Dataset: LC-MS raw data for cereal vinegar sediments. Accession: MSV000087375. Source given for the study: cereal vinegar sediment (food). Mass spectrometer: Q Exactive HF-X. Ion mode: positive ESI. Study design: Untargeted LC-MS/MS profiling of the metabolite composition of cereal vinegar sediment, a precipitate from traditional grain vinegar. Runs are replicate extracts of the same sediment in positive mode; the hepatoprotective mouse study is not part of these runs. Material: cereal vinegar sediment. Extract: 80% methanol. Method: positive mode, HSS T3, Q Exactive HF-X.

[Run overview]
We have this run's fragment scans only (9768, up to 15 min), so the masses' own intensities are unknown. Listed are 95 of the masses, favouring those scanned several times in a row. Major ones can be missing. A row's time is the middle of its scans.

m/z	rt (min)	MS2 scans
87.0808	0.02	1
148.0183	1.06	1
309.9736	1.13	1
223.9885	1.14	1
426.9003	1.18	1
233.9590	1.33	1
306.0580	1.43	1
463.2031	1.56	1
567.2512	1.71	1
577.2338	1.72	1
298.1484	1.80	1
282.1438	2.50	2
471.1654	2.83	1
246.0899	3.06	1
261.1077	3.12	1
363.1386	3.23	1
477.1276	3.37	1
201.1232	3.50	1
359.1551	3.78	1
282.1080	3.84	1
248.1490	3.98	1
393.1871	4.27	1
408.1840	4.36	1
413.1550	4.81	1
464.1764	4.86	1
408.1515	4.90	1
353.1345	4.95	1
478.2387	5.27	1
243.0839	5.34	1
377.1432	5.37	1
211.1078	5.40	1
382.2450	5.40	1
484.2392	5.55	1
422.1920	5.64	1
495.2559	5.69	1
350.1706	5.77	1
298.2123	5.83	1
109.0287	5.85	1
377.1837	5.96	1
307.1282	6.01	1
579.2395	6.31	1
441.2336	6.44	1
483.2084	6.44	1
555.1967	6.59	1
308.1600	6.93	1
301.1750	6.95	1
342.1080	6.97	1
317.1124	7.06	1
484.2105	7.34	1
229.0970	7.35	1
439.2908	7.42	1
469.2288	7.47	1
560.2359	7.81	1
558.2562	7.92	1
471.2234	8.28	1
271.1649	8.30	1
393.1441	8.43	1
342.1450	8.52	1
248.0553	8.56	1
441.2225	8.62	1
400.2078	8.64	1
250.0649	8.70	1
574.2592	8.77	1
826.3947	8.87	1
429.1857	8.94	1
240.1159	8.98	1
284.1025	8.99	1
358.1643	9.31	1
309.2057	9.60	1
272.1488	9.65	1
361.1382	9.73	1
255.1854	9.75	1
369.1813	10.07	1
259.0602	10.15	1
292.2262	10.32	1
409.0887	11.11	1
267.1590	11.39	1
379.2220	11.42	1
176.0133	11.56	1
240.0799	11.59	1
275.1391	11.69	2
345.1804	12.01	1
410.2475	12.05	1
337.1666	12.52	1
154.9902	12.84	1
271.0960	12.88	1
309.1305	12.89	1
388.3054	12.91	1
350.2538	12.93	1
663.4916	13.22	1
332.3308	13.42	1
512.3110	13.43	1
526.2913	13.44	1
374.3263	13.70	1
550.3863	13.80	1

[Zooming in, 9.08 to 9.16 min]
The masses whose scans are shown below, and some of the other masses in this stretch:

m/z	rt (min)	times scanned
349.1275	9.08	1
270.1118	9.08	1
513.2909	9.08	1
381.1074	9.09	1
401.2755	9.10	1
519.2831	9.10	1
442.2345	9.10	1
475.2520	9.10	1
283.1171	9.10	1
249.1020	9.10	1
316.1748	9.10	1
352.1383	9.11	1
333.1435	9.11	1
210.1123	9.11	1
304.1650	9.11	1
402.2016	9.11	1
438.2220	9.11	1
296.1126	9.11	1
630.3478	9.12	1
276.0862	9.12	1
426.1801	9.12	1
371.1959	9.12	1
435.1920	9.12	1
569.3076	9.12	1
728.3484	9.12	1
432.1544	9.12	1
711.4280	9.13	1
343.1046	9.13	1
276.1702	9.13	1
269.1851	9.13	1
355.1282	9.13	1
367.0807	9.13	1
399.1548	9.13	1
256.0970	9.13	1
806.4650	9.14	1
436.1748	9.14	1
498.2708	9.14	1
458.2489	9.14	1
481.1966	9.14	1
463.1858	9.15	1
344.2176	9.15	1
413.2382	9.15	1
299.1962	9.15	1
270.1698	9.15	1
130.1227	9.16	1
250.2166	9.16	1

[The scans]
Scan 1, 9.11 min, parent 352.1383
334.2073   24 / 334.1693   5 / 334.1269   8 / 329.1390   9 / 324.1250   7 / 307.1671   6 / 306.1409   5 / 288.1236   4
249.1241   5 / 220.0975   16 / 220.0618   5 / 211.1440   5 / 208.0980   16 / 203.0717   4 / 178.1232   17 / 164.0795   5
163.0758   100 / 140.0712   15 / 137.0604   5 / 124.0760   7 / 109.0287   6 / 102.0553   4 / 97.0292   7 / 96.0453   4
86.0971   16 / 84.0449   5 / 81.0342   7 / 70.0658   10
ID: Tentative composition C17H22NO7+. This scan alone may not settle the call.
Assigned peaks:
- 70.0658 = C4H8N+
- 81.0342 = C5H5O+
- 84.0449 = C4H6NO+
- 86.0971 = C5H12N+
- 96.0453 = C5H6NO+
- 97.0292 = C5H5O2+
- 102.0553 = C4H8NO2+
- 109.0287 = C6H5O2+
- 124.0760 = C7H10NO+
- 137.0604 = C8H9O2+
- 140.0712 = C7H10NO2+
- 163.0758 = C10H11O2+
- 178.1232 = C11H16NO+
- 203.0717 = C12H11O3+
- 208.0980 = C11H14NO3+
- 220.0618 = C11H10NO4+
- 220.0975 = C12H14NO3+
- 288.1236 = C16H18NO4+ (loss of CH2O2 + H2O)

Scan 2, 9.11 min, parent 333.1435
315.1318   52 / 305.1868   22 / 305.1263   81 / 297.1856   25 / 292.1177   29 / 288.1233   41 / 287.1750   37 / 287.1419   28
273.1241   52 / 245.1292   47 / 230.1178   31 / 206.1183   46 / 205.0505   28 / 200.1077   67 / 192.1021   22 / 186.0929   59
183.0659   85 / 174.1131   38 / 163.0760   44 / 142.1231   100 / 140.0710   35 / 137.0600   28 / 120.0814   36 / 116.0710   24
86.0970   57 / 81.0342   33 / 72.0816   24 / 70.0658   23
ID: Precursor loses CH3NO to 288.1233, C2H4O2 to 273.1241. Candidate ion formulas, none certain: C17H21N2O5+, score 0.85. If right, neutral C17H20N2O5, [M+H]+. Under C17H21N2O5+: fragment formulas: 288.1233 C16H18NO4+, 273.1241 C15H17N2O3+, 245.1292 C14H17N2O2+, 230.1178 C14H16NO2+, 206.1183 C12H16NO2+, 205.0505 C11H9O4+, 200.1077 C13H14NO+, 192.1021 C11H14NO2+, 186.0929 C12H12NO+, 183.0659 C9H11O4+, 174.1131 C8H16NO3+, 163.0760 C10H11O2+, 142.1231 C8H16NO+, 140.0710 C7H10NO2+, 137.0600 C8H9O2+, 120.0814 C8H10N+, 116.0710 C5H10NO2+, 86.0970 C5H12N+, 81.0342 C5H5O+, 72.0816 C4H10N+, 70.0658 C4H8N+. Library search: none.

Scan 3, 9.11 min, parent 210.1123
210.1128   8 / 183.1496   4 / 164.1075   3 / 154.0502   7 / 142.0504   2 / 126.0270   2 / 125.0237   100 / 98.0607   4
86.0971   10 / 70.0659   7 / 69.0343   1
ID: Composition C11H16NO3+; not identified further. Likely class: Furans.
Assigned peaks:
- 70.0659 = C4H8N+
- 86.0971 = C5H12N+
- 98.0607 = C5H8NO+
- 125.0237 = C6H5O3+ (loss of C5H11N)
- 154.0502 = C7H8NO3+ (loss of C4H8)
- 210.1128 = C11H16NO3+ (precursor)

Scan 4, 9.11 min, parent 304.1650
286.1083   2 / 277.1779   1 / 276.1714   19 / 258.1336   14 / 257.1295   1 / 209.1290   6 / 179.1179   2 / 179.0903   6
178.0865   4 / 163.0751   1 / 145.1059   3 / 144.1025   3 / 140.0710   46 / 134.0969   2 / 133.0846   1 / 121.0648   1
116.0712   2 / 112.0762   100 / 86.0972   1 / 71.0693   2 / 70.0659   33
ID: Tentative composition C16H22N3O3+.
Assigned peaks:
- 70.0659 = C4H8N+
- 112.0762 = C6H10NO+
- 140.0710 = C7H10NO2+
- 178.0865 = C10H12NO2+
- 209.1290 = C11H17N2O2+ (loss of C5H5NO)
- 276.1714 = C15H22N3O2+ (loss of CO)
Candidates for C16H21N3O3 [M+H]+, with the chance of each:
- CC(=O)N1CCCC1C(=O)NC(Cc1ccccc1)C(N)=O: 17%
- not listed: 83%

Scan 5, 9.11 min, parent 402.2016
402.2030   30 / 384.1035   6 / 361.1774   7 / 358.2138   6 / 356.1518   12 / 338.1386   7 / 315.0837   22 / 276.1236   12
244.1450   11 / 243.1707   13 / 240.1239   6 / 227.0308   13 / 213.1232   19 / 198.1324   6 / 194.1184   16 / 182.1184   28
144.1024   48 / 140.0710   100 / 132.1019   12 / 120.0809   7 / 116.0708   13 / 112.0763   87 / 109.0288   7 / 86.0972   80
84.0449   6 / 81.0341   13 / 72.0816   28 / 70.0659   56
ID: Ion C21H28N3O5+, likely [M+H]+ of C21H27N3O5; structure open. This scan alone may not settle the call.
Assigned peaks:
- 70.0659 = C4H8N+
- 72.0816 = C4H10N+
- 81.0341 = C5H5O+
- 84.0449 = C4H6NO+
- 86.0972 = C5H12N+
- 109.0288 = C6H5O2+
- 112.0763 = C6H10NO+
- 116.0708 = C5H10NO2+
- 120.0809 = C8H10N+
- 132.1019 = C6H14NO2+
- 140.0710 = C7H10NO2+
- 144.1024 = C7H14NO2+
- 182.1184 = C10H16NO2+
- 194.1184 = C11H16NO2+
- 240.1239 = C12H18NO4+
- 243.1707 = C12H23N2O3+
- 244.1450 = C14H18N3O+
- 276.1236 = C15H18NO4+
- 356.1518 = C20H22NO5+ (loss of CH6N2)
- 358.2138 = C20H28N3O3+ (loss of CO2)
- 361.1774 = C19H25N2O5+ (loss of C2H3N)
- 402.2030 = C21H28N3O5+ (precursor)
Candidates for C21H27N3O5 [M+H]+, with the chance of each:
- CC(=O)N1CCCC1C(=O)NC(Cc1ccccc1)C(=O)N1CCCC1C(=O)O (in silico): 16%
- not listed: 84%

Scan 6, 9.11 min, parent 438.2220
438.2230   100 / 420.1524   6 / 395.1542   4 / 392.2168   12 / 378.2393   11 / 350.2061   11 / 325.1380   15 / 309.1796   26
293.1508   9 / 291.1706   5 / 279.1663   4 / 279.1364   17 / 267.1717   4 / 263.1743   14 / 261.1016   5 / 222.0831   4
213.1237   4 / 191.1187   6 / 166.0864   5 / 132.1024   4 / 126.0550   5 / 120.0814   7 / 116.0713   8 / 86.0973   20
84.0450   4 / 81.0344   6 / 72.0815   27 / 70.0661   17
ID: Small ions: 132.1024 C6H14NO2+, 126.0550 C6H8NO2+, 120.0814 C8H10N+, 116.0713 C5H10NO2+, 86.0973 C5H12N+, 84.0450 C4H6NO+, 72.0815 C4H10N+. No confident formula. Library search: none.

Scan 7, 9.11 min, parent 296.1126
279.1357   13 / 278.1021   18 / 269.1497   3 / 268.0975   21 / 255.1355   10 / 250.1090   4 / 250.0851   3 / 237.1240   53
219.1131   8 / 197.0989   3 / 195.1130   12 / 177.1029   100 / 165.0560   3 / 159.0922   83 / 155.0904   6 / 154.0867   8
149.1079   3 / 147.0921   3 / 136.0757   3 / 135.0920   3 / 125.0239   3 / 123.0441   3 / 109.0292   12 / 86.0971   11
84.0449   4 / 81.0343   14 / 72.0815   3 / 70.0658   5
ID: Tentative composition C14H18NO6+. Some main peaks are unassigned, so the spectrum may be mixed.

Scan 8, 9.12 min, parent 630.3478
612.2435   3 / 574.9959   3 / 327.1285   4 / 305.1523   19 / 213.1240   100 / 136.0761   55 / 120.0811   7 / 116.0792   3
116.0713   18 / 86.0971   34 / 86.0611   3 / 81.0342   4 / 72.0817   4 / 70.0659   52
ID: Ion C32H48N5O8+, likely [M+H]+ of C32H47N5O8; structure open. Likely class: Polypeptides.
Assigned peaks:
- 70.0659 = C4H8N+
- 86.0971 = C5H12N+
- 116.0713 = C5H10NO2+
- 120.0811 = C8H10N+
- 136.0761 = C8H10NO+
- 213.1240 = C10H17N2O3+

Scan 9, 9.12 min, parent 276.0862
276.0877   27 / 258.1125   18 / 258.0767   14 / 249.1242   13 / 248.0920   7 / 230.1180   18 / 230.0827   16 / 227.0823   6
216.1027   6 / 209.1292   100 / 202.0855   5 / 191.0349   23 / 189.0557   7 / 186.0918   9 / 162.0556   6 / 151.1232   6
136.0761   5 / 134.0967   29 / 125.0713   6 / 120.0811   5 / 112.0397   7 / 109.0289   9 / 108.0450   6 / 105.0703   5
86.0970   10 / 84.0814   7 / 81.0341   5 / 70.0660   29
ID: Tentative composition C14H14NO5+.

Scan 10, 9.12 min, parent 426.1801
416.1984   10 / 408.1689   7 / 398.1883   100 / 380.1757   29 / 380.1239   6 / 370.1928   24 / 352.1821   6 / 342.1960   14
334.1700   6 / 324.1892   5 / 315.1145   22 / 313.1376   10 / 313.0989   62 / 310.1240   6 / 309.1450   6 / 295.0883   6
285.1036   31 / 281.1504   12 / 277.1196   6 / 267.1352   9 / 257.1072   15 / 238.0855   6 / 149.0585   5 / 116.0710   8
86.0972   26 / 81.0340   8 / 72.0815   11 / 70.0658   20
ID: Precursor loses CO to 398.1883, CH2O2 to 380.1757. Small ions: 116.0710 C5H10NO2+, 86.0972 C5H12N+, 81.0340 C5H5O+, 72.0815 C4H10N+, 70.0658 C4H8N+. No confident formula. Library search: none.

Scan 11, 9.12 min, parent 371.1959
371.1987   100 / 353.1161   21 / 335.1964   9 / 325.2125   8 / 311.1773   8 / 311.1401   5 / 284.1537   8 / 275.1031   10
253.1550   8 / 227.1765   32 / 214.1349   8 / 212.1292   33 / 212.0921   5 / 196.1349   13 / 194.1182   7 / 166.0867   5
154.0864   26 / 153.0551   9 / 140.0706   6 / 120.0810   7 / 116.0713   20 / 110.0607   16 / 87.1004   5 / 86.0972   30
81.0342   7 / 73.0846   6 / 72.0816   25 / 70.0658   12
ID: Tentative composition C21H27N2O4+. This ion alone may not settle the call.
Assigned peaks:
- 70.0658 = C4H8N+
- 72.0816 = C4H10N+
- 81.0342 = C5H5O+
- 86.0972 = C5H12N+
- 110.0607 = C6H8NO+
- 116.0713 = C5H10NO2+
- 120.0810 = C8H10N+
- 140.0706 = C7H10NO2+
- 153.0551 = C8H9O3+
- 154.0864 = C8H12NO2+
- 166.0867 = C9H12NO2+
- 194.1182 = C11H16NO2+
- 196.1349 = C11H18NO2+
- 212.0921 = C10H14NO4+
- 212.1292 = C11H18NO3+
- 253.1550 = C13H21N2O3+
- 275.1031 = C14H15N2O4+ (loss of C7H12)
- 284.1537 = C17H20N2O2+•
- 311.1401 = C18H19N2O3+ (loss of C3H8O)
- 311.1773 = C19H23N2O2+ (loss of C2H4O2)
- 371.1987 = C21H27N2O4+ (precursor)

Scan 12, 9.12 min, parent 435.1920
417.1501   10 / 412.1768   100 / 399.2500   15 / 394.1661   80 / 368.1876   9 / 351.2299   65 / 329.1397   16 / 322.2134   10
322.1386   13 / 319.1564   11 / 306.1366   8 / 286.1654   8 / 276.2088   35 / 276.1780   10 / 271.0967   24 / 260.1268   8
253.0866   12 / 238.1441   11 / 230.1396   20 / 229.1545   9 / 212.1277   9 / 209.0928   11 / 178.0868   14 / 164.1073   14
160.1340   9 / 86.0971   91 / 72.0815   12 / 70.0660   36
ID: Small ions: 164.1073 C10H14NO+, 160.1340 C8H18NO2+, 86.0971 C5H12N+, 72.0815 C4H10N+. No confident formula. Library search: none.

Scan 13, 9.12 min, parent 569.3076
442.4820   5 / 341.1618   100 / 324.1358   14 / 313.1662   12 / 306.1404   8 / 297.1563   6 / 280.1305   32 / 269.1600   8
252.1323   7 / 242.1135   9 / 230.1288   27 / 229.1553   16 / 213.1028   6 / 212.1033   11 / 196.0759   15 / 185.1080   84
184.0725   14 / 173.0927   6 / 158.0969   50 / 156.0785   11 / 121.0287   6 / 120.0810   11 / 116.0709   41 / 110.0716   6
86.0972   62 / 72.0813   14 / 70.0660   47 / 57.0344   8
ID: Ion C29H41N6O6+, likely [M+H]+ of C29H40N6O6; structure open.
Assigned peaks:
- 57.0344 = C3H5O+
- 70.0660 = C4H8N+
- 72.0813 = C4H10N+
- 86.0972 = C5H12N+
- 110.0716 = C5H8N3+
- 116.0709 = C5H10NO2+
- 120.0810 = C8H10N+
- 121.0287 = C7H5O2+
- 158.0969 = C11H12N+
- 173.0927 = C7H13N2O3+
- 185.1080 = C12H13N2+
- 196.0759 = C13H10NO+
- 212.1033 = C9H14N3O3+
- 213.1028 = C13H13N2O+
- 229.1553 = C11H21N2O3+
- 230.1288 = C13H16N3O+
- 280.1305 = C13H18N3O4+
- 297.1563 = C13H21N4O4+
- 324.1358 = C18H18N3O3+
- 341.1618 = C18H21N4O3+

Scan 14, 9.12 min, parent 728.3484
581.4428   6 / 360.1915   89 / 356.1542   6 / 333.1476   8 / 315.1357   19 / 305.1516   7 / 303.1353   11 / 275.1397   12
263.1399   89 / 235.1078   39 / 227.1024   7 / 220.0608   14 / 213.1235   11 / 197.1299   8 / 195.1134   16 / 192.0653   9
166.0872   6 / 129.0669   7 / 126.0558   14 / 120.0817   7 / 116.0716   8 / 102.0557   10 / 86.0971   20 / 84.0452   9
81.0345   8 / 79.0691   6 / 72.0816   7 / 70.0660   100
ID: Small ions: 166.0872 C9H12NO2+, 129.0669 C5H9N2O2+, 126.0558 C6H8NO2+, 120.0817 C8H10N+, 116.0716 C5H10NO2+, 102.0557 C4H8NO2+, 86.0971 C5H12N+, 84.0452 C4H6NO+, 72.0816 C4H10N+. No confident formula. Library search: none.

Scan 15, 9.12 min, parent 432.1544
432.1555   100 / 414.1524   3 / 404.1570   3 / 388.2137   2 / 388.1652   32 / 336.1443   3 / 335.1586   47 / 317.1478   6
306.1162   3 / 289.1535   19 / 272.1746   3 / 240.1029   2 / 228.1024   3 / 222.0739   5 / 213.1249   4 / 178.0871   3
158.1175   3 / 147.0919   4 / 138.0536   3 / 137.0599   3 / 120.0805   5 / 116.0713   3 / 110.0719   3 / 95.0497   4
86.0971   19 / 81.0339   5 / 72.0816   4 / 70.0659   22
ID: Small ions: 147.0919 C9H11N2+, 116.0713 C5H10NO2+, 110.0719 C5H8N3+, 95.0497 C6H7O+, 86.0971 C5H12N+, 81.0339 C5H5O+, 70.0659 C4H8N+. No confident formula. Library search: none.

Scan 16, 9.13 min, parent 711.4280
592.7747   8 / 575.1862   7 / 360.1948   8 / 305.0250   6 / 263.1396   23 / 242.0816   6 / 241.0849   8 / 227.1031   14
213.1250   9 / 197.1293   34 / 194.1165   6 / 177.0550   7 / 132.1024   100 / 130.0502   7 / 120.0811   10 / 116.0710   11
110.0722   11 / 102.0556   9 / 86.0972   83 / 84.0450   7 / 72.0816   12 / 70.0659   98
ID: Small ions: 132.1024 C6H14NO2+, 130.0502 C5H8NO3+, 120.0811 C8H10N+, 116.0710 C5H10NO2+, 110.0722 C5H8N3+, 102.0556 C4H8NO2+, 86.0972 C5H12N+, 84.0450 C4H6NO+, 72.0816 C4H10N+, 70.0659 C4H8N+. Candidate ion formulas, none certain: C34H59N6O10+, score 0.09. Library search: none.

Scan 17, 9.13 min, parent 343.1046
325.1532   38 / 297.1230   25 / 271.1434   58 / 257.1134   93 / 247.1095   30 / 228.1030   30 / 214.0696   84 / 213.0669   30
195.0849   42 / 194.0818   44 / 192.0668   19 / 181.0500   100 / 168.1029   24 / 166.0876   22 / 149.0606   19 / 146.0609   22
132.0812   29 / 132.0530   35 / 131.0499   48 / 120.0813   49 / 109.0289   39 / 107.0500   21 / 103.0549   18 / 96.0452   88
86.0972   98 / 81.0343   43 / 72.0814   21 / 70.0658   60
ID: Small ions: 168.1029 C9H14NO2+, 132.0812 C9H10N+, 120.0813 C8H10N+, 109.0289 C6H5O2+, 107.0500 C7H7O+, 103.0549 C8H7+, 96.0452 C5H6NO+, 86.0972 C5H12N+, 81.0343 C5H5O+, 72.0814 C4H10N+, 70.0658 C4H8N+. No confident formula. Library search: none.

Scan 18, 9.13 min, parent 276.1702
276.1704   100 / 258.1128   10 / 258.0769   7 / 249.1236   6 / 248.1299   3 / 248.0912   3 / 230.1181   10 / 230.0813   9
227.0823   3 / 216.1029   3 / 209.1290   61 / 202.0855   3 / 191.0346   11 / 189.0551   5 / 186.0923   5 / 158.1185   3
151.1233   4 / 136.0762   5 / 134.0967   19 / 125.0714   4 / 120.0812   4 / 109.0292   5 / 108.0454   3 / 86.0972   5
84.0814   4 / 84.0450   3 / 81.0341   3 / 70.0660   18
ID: Tentative composition C15H22N3O2+.
Assigned peaks:
- 70.0660 = C4H8N+
- 81.0341 = C5H5O+
- 84.0450 = C4H6NO+
- 84.0814 = C5H10N+
- 86.0972 = C5H12N+
- 108.0454 = C6H6NO+
- 109.0292 = C6H5O2+
- 120.0812 = C8H10N+
- 125.0714 = C6H9N2O+
- 134.0967 = C9H12N+
- 136.0762 = C8H10NO+
- 151.1233 = C9H15N2+
- 158.1185 = C8H16NO2+
- 186.0923 = C12H12NO+ (loss of C3H10N2O)
- 209.1290 = C11H17N2O2+ (loss of C4H5N)
- 216.1029 = C13H14NO2+ (loss of C2H8N2)
- 230.1181 = C14H16NO2+ (loss of CH6N2)
- 276.1704 = C15H22N3O2+ (precursor)

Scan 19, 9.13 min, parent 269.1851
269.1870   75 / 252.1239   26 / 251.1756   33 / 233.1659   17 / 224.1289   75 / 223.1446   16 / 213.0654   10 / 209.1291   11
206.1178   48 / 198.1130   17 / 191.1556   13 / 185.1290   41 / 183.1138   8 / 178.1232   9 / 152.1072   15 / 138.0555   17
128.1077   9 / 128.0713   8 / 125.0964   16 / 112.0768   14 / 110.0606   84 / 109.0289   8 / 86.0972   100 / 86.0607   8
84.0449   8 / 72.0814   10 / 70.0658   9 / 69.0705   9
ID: Precursor loses H2O to 251.1756, 2 H2O to 233.1659, C2H7N to 224.1289, C2H6O to 223.1446. Candidate ion formulas, none certain: C14H25N2O3+, score 0.82. If right, neutral C14H24N2O3, [M+H]+. Under C14H25N2O3+: assigned ions: 251.1756 C14H23N2O2+, 233.1659 C14H21N2O+, 224.1289 C12H18NO3+, 223.1446 C12H19N2O2+, 209.1291 C11H17N2O2+, 206.1178 C12H16NO2+, 198.1130 C10H16NO3+, 191.1556 C12H19N2+, 185.1290 C9H17N2O2+, 183.1138 C9H15N2O2+, 178.1232 C11H16NO+, 152.1072 C9H14NO+, 138.0555 C7H8NO2+, 128.1077 C7H14NO+, 128.0713 C6H10NO2+, 125.0964 C8H13O+, 112.0768 C6H10NO+, 110.0606 C6H8NO+, 109.0289 C6H5O2+, 86.0972 C5H12N+, 86.0607 C4H8NO+, 84.0449 C4H6NO+, 72.0814 C4H10N+, 70.0658 C4H8N+, 69.0705 C5H9+. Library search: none.

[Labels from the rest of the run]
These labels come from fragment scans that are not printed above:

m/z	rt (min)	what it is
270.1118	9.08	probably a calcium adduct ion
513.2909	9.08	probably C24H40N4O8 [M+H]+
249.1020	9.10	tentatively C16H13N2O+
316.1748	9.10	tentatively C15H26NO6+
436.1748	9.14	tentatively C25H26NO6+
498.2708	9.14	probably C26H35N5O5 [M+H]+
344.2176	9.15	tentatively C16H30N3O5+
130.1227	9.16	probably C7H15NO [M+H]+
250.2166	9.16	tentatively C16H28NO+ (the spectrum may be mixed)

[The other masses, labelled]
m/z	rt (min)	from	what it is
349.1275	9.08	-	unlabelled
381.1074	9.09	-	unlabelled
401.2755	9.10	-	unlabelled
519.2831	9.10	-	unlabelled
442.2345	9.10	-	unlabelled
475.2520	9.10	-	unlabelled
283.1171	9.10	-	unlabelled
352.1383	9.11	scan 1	tentatively C17H22NO7+
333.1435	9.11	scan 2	unlabelled
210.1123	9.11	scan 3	C11H16NO3+
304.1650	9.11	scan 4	tentatively C16H22N3O3+
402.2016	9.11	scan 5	probably C21H27N3O5 [M+H]+
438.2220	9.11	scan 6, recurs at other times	unlabelled (perhaps background, or a peak's tail)
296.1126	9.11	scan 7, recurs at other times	tentatively C14H18NO6+ (the spectrum may be mixed) (perhaps background, or a peak's tail)
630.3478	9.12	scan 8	probably C32H47N5O8 [M+H]+
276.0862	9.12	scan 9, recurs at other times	tentatively C14H14NO5+ (perhaps background, or a peak's tail)
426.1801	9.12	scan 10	unlabelled
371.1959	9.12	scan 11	tentatively C21H27N2O4+
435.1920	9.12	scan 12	unlabelled
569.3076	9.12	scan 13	probably C29H40N6O6 [M+H]+
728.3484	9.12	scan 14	unlabelled
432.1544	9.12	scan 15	unlabelled
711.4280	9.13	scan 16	unlabelled
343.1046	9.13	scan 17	unlabelled
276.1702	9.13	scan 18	tentatively C15H22N3O2+
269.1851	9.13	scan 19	unlabelled
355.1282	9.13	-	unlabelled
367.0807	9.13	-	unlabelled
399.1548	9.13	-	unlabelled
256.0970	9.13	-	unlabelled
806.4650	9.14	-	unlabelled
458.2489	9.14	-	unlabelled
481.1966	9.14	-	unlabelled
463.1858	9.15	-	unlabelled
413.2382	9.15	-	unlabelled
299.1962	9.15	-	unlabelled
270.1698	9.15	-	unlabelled